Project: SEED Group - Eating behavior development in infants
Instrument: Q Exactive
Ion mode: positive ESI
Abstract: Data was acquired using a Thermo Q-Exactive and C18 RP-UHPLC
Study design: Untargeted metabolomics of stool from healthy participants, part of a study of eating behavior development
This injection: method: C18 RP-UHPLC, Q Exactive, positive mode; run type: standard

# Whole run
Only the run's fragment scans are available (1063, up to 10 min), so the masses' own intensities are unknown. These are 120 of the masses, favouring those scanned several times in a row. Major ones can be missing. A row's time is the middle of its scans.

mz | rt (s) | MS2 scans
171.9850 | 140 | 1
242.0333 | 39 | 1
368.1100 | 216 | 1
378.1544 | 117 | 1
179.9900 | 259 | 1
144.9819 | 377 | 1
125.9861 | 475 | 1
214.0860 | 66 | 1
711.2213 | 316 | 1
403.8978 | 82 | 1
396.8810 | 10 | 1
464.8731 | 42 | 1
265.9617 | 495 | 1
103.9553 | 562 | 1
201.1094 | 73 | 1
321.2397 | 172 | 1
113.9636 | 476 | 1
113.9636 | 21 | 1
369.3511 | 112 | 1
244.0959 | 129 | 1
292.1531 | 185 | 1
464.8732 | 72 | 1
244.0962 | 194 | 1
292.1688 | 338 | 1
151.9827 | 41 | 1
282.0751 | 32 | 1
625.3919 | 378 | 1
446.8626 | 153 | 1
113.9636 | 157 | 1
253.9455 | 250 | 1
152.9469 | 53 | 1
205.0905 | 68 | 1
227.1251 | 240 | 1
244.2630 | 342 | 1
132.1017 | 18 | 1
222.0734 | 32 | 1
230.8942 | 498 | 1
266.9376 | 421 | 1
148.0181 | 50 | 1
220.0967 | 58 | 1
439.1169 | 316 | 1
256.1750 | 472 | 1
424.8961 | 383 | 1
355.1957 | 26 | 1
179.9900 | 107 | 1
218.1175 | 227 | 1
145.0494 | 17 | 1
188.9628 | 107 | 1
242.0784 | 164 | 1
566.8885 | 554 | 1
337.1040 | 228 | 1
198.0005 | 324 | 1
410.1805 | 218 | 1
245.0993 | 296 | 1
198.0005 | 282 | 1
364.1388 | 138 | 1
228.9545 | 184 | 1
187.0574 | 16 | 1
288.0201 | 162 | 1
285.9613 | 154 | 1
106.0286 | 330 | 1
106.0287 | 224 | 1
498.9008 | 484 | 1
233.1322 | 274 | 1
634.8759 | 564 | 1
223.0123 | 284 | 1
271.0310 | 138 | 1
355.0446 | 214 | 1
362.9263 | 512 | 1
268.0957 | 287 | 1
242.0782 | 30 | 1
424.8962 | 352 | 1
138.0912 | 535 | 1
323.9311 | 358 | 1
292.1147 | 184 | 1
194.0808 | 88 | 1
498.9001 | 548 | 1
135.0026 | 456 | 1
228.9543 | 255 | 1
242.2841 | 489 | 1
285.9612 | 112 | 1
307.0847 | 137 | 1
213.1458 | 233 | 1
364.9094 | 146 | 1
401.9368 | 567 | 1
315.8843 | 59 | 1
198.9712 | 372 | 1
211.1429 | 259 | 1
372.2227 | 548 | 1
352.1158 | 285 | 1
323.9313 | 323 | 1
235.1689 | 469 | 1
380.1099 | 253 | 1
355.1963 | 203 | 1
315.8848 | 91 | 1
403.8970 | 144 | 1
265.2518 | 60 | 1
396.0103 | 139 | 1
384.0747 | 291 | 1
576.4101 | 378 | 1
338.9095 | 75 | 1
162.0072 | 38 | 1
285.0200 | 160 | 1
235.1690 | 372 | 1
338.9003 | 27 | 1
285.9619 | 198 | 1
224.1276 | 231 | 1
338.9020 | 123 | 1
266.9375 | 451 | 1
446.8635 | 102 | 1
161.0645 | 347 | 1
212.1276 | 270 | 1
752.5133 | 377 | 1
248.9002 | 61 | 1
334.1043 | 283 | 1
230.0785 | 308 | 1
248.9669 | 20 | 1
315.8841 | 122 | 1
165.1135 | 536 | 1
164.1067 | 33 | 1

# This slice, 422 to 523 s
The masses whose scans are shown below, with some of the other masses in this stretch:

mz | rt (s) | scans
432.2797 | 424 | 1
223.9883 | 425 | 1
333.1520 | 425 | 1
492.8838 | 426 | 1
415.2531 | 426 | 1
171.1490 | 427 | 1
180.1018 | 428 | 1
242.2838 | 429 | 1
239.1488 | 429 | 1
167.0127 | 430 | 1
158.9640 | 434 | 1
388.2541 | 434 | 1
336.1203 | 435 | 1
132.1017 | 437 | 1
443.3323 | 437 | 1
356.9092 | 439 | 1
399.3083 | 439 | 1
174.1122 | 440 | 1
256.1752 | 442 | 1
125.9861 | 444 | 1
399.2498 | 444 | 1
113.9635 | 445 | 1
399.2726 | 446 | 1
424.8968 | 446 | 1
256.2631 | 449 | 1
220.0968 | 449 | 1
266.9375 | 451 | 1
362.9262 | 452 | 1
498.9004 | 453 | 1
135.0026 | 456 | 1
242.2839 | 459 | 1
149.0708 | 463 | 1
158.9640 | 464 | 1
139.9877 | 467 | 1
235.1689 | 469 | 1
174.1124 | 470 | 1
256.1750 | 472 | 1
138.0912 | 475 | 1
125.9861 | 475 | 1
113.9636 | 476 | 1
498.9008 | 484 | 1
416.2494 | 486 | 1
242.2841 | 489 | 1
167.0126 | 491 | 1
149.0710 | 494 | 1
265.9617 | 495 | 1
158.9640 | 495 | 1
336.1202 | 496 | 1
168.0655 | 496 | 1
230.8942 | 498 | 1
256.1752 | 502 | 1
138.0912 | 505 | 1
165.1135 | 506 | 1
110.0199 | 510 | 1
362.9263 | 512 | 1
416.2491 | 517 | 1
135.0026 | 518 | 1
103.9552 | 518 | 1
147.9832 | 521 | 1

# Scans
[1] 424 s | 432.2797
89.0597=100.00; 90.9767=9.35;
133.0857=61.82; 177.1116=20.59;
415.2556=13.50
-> Likely Nonaethylene glycol, OCCOCCOCCOCCOCCOCCOCCOCCOCCO (C18H38O10, [M+NH4]+). Class: Organooxygen compounds.
Possible structures for C18H38O10 [M+NH4]+ (probability):
- Nonaethylene glycol, OCCOCCOCCOCCOCCOCCOCCOCCOCCO (87%)
- other (13%)
Assigned peaks:
- 89.0597 C4H9O2+ (*CCOCCO)
- 133.0857 C6H13O3+ (*CCOCCOCCO)
- 177.1116 C8H17O4+ (*CCOCCOCCOCCO)
- 415.2556 C18H39O10+ (loss of NH3)

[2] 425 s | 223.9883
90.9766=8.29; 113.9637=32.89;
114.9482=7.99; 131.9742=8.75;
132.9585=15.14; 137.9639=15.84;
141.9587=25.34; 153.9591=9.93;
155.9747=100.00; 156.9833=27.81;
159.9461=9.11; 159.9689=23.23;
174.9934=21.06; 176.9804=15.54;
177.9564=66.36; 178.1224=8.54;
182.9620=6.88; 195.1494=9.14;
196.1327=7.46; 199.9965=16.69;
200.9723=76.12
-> Reads as inorganic or metal-containing ion.

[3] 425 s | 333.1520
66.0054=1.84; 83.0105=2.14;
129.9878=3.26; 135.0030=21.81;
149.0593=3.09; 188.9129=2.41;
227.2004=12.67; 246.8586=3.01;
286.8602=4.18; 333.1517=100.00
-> Ion formula probably C18H22NO5+. What was isolated is the M+1 isotope of that ion.

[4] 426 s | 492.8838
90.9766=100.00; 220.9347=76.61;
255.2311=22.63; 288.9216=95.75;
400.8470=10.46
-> Reads as inorganic or metal-containing ion.

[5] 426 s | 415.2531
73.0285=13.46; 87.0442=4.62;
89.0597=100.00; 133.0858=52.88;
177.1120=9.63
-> [M+H]+ of C18H38O10; best candidate, uncertain: Nonaethylene glycol, OCCOCCOCCOCCOCCOCCOCCOCCOCCO. Class: Organooxygen compounds.
Possible structures for C18H38O10 [M+H]+ (probability):
- Nonaethylene glycol, OCCOCCOCCOCCOCCOCCOCCOCCOCCO (54%)
- other (46%)
Assigned peaks:
- 73.0285 C3H5O2+
- 87.0442 C4H7O2+
- 89.0597 C4H9O2+
- 133.0858 C6H13O3+
- 177.1120 C8H17O4+

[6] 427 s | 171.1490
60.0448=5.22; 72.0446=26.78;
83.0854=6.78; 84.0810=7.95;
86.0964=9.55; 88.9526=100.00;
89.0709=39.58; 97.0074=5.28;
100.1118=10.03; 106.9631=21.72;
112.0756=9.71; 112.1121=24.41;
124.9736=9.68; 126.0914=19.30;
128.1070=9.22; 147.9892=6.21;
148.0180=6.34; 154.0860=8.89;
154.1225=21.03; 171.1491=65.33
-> C9H19N2O+; most likely C9H18N2O as [M+H]+. No structure assigned.
Assigned peaks:
- 60.0448 C2H6NO+ (loss of C7H13N)
- 72.0446 C3H6NO+ (loss of C6H13N)
- 83.0854 C6H11+ (loss of C3H8N2O)
- 84.0810 C5H10N+ (loss of C4H9NO)
- 86.0964 C5H12N+ (loss of C4H7NO)
- 89.0709 C3H9N2O+ (loss of C6H10)
- 100.1118 C6H14N+ (loss of C3H5NO)
- 112.0756 C6H10NO+ (loss of C3H9N)
- 112.1121 C7H14N+ (loss of C2H5NO)
- 126.0914 C7H12NO+ (loss of C2H7N)
- 128.1070 C7H14NO+ (loss of C2H5N)
- 154.1225 C9H16NO+ (loss of NH3)
- 171.1491 C9H19N2O+ (precursor)

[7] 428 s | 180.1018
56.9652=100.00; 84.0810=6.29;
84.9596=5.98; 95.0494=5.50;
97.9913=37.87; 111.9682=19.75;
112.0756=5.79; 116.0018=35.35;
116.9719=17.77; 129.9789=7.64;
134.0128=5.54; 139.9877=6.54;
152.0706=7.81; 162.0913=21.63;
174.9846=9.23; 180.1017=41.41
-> C10H14NO2+; most likely C10H13NO2 as [M+H]+. No structure assigned. Much of the strong signal is not assigned to this ion.

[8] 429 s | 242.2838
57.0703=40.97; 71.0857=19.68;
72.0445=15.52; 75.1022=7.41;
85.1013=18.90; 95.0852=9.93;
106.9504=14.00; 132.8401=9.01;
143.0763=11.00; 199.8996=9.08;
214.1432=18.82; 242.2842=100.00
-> Ion formula C16H36N+; adduct and structure open. A better scan would help confirm this.

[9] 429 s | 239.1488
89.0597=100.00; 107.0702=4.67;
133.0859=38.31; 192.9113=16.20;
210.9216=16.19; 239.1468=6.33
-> Likely pentaethylene glycol, OCCOCCOCCOCCOCCO (C10H22O6, [M+H]+). Class: Organooxygen compounds.
Possible structures for C10H22O6 [M+H]+ (probability):
- pentaethylene glycol, OCCOCCOCCOCCOCCO (85%)
- other (15%)
Assigned peaks:
- 89.0597 C4H9O2+ (*CCOCCO)
- 107.0702 C4H11O3+ (*OCCOCCO)
- 133.0859 C6H13O3+ (*CCOCCOCCO)
- 239.1468 C10H23O6+ (precursor)

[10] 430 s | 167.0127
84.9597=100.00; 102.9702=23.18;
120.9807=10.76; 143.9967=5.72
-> Reads as inorganic or metal-containing ion.

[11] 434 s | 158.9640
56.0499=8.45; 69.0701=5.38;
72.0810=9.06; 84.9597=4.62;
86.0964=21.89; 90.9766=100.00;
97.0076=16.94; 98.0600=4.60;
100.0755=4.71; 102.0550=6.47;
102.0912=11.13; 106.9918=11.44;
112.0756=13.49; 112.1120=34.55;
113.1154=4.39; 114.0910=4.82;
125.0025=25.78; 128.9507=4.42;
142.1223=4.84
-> Not annotated.

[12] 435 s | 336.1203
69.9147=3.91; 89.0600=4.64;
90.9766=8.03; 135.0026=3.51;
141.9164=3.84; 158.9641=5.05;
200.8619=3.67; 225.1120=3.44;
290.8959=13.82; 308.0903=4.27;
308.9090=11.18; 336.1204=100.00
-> Ion formula C18H19NNaO4+; adduct and structure open. This ion alone may not settle the call.

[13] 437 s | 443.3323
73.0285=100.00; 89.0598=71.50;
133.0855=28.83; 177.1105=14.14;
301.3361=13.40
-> C23H48NaO6+; most likely C23H48O6 as [M+Na]+. No structure assigned. Class: Organooxygen compounds. This ion alone may not settle the call.
Assigned peaks:
- 73.0285 C3H5O2+

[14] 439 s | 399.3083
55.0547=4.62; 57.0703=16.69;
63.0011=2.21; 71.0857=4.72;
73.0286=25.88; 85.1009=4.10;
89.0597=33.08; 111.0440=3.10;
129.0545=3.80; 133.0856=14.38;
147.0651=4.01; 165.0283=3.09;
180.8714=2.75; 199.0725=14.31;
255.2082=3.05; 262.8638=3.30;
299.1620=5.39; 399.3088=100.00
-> C21H44NaO5+; most likely C21H44O5 as [M+Na]+. No structure assigned. Class: Organooxygen compounds. This ion alone may not settle the call.
Assigned peaks:
- 55.0547 C4H7+
- 57.0703 C4H9+
- 71.0857 C5H11+
- 73.0286 C3H5O2+
- 85.1009 C6H13+
- 111.0440 C6H7O2+
- 129.0545 C6H9O3+
- 147.0651 C6H11O4+
- 399.3088 C21H44NaO5+ (precursor)

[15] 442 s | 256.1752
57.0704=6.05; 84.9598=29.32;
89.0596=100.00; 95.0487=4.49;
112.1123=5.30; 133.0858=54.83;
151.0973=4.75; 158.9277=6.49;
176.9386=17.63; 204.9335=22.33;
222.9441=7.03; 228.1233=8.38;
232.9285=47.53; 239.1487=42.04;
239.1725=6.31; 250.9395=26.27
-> [M+NH4]+ of C10H22O6; best candidate, uncertain: pentaethylene glycol, OCCOCCOCCOCCOCCO.
Possible structures for C10H22O6 [M+NH4]+ (probability):
- pentaethylene glycol, OCCOCCOCCOCCOCCO (64%)
- other (36%)
Assigned peaks:
- 57.0704 C4H9+
- 89.0596 C4H9O2+
- 95.0487 C6H7O+
- 133.0858 C6H13O3+
- 151.0973 C6H15O4+ (loss of C4H11NO2)
- 239.1487 C10H23O6+ (loss of NH3)

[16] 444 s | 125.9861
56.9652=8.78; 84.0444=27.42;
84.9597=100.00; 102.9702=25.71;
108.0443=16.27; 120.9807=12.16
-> Reads as calcium adduct ion (CaC3H4NO2+).

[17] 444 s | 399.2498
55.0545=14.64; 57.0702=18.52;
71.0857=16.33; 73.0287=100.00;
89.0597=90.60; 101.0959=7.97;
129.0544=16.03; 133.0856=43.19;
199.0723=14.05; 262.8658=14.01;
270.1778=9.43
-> Likely Tri(butoxyethyl)phosphate, CCCCOCCOP(=O)(OCCOCCCC)OCCOCCCC (C18H39O7P, [M+H]+).
Possible structures for C18H39O7P [M+H]+ (probability):
- Tri(butoxyethyl)phosphate, CCCCOCCOP(=O)(OCCOCCCC)OCCOCCCC (70%)
- other (30%)
Assigned peaks:
- 55.0545 C4H7+
- 57.0702 C4H9+ (*CCCC)
- 71.0857 C5H11+
- 73.0287 C3H5O2+
- 89.0597 C4H9O2+
- 101.0959 C6H13O+ (*CCOCCCC)
- 129.0544 C6H9O3+
- 133.0856 C6H13O3+
- 199.0723 C6H16O5P+

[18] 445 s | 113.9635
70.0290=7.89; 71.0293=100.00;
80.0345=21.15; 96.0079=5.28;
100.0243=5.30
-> Reads as iron adduct ion (FeC2H4NO+). A better scan would help confirm this.

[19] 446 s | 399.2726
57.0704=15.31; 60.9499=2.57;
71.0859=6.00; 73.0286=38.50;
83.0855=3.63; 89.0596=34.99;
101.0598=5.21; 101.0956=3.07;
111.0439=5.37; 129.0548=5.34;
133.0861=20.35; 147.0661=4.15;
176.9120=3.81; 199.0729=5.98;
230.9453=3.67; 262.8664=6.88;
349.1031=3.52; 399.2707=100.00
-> Tentative formulas, best first: C22H39O6+, score 0.69. The first would be C22H38O6 as [M+H]+. Assuming C22H39O6+: fragment formulas: 129.0548 C6H9O3+, 111.0439 C6H7O2+, 101.0956 C6H13O+, 101.0598 C5H9O2+, 83.0855 C6H11+, 73.0286 C3H5O2+, 71.0859 C5H11+, 57.0704 C4H9+.

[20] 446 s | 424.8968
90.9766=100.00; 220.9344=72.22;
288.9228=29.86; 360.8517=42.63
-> Reads as inorganic or metal-containing ion. A better scan would help confirm this.

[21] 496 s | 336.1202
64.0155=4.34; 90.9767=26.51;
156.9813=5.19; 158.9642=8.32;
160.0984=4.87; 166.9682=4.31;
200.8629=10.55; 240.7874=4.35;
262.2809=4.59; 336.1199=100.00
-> Ion formula probably C18H19NNaO4+. This ion alone may not settle the call.

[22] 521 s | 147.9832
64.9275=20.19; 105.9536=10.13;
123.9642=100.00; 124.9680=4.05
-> Reads as inorganic or metal-containing ion.

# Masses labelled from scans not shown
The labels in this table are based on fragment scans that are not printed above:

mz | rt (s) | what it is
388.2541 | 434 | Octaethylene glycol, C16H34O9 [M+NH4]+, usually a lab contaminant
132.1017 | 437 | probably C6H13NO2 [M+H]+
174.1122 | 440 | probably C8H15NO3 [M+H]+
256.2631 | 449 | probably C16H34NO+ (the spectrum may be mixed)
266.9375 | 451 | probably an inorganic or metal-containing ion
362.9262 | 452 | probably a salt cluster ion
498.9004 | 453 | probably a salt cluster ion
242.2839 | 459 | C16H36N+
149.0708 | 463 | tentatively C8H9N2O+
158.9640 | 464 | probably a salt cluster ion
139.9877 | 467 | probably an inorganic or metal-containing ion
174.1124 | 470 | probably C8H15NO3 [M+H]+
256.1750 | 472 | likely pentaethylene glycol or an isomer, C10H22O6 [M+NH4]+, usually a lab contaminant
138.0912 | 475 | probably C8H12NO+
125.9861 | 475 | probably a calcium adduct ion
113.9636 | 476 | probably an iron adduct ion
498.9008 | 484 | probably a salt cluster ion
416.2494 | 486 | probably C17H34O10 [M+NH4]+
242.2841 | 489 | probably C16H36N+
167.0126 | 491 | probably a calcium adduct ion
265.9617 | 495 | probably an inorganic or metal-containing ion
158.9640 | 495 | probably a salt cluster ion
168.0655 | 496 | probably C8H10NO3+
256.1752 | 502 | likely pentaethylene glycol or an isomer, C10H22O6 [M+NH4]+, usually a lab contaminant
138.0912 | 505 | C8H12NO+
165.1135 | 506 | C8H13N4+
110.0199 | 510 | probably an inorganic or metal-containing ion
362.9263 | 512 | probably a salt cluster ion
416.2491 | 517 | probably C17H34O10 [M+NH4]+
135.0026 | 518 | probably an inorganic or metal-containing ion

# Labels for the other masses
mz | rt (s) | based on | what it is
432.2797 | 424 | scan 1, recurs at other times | likely Nonaethylene glycol, C18H38O10 [M+NH4]+, usually a lab contaminant (perhaps background, or a peak's tail)
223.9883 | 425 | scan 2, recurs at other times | probably an inorganic or metal-containing ion (perhaps background, or a peak's tail)
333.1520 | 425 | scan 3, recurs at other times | perhaps an isotope peak of C18H22NO5+ (perhaps background, or a peak's tail)
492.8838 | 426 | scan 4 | probably an inorganic or metal-containing ion
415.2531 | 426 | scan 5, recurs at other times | tentatively Nonaethylene glycol, C18H38O10 [M+H]+, usually a lab contaminant (perhaps background, or a peak's tail)
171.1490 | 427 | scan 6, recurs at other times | probably C9H18N2O [M+H]+ (perhaps background, or a peak's tail)
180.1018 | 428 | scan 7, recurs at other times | probably C10H13NO2 [M+H]+ (the spectrum may be mixed) (perhaps background, or a peak's tail)
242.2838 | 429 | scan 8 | probably C16H36N+
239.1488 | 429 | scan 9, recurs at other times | likely pentaethylene glycol, C10H22O6 [M+H]+, usually a lab contaminant (perhaps background, or a peak's tail)
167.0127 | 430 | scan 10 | probably an inorganic or metal-containing ion
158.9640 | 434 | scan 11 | no label
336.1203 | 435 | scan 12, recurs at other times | probably C18H19NNaO4+ (perhaps background, or a peak's tail)
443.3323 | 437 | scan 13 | probably C23H48O6 [M+Na]+
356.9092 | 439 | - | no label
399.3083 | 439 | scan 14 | probably C21H44O5 [M+Na]+
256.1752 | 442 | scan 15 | tentatively pentaethylene glycol, C10H22O6 [M+NH4]+, usually a lab contaminant
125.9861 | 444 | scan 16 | probably a calcium adduct ion
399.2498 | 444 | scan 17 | likely Tri(butoxyethyl)phosphate, C18H39O7P [M+H]+, usually a lab contaminant
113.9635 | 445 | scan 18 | probably an iron adduct ion
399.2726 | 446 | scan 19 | no label
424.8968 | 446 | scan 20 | probably an inorganic or metal-containing ion
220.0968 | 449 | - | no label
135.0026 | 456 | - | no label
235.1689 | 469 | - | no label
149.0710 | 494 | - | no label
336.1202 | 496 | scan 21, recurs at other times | tentatively C18H19NNaO4+ (perhaps background, or a peak's tail)
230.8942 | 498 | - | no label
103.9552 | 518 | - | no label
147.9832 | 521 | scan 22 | probably an inorganic or metal-containing ion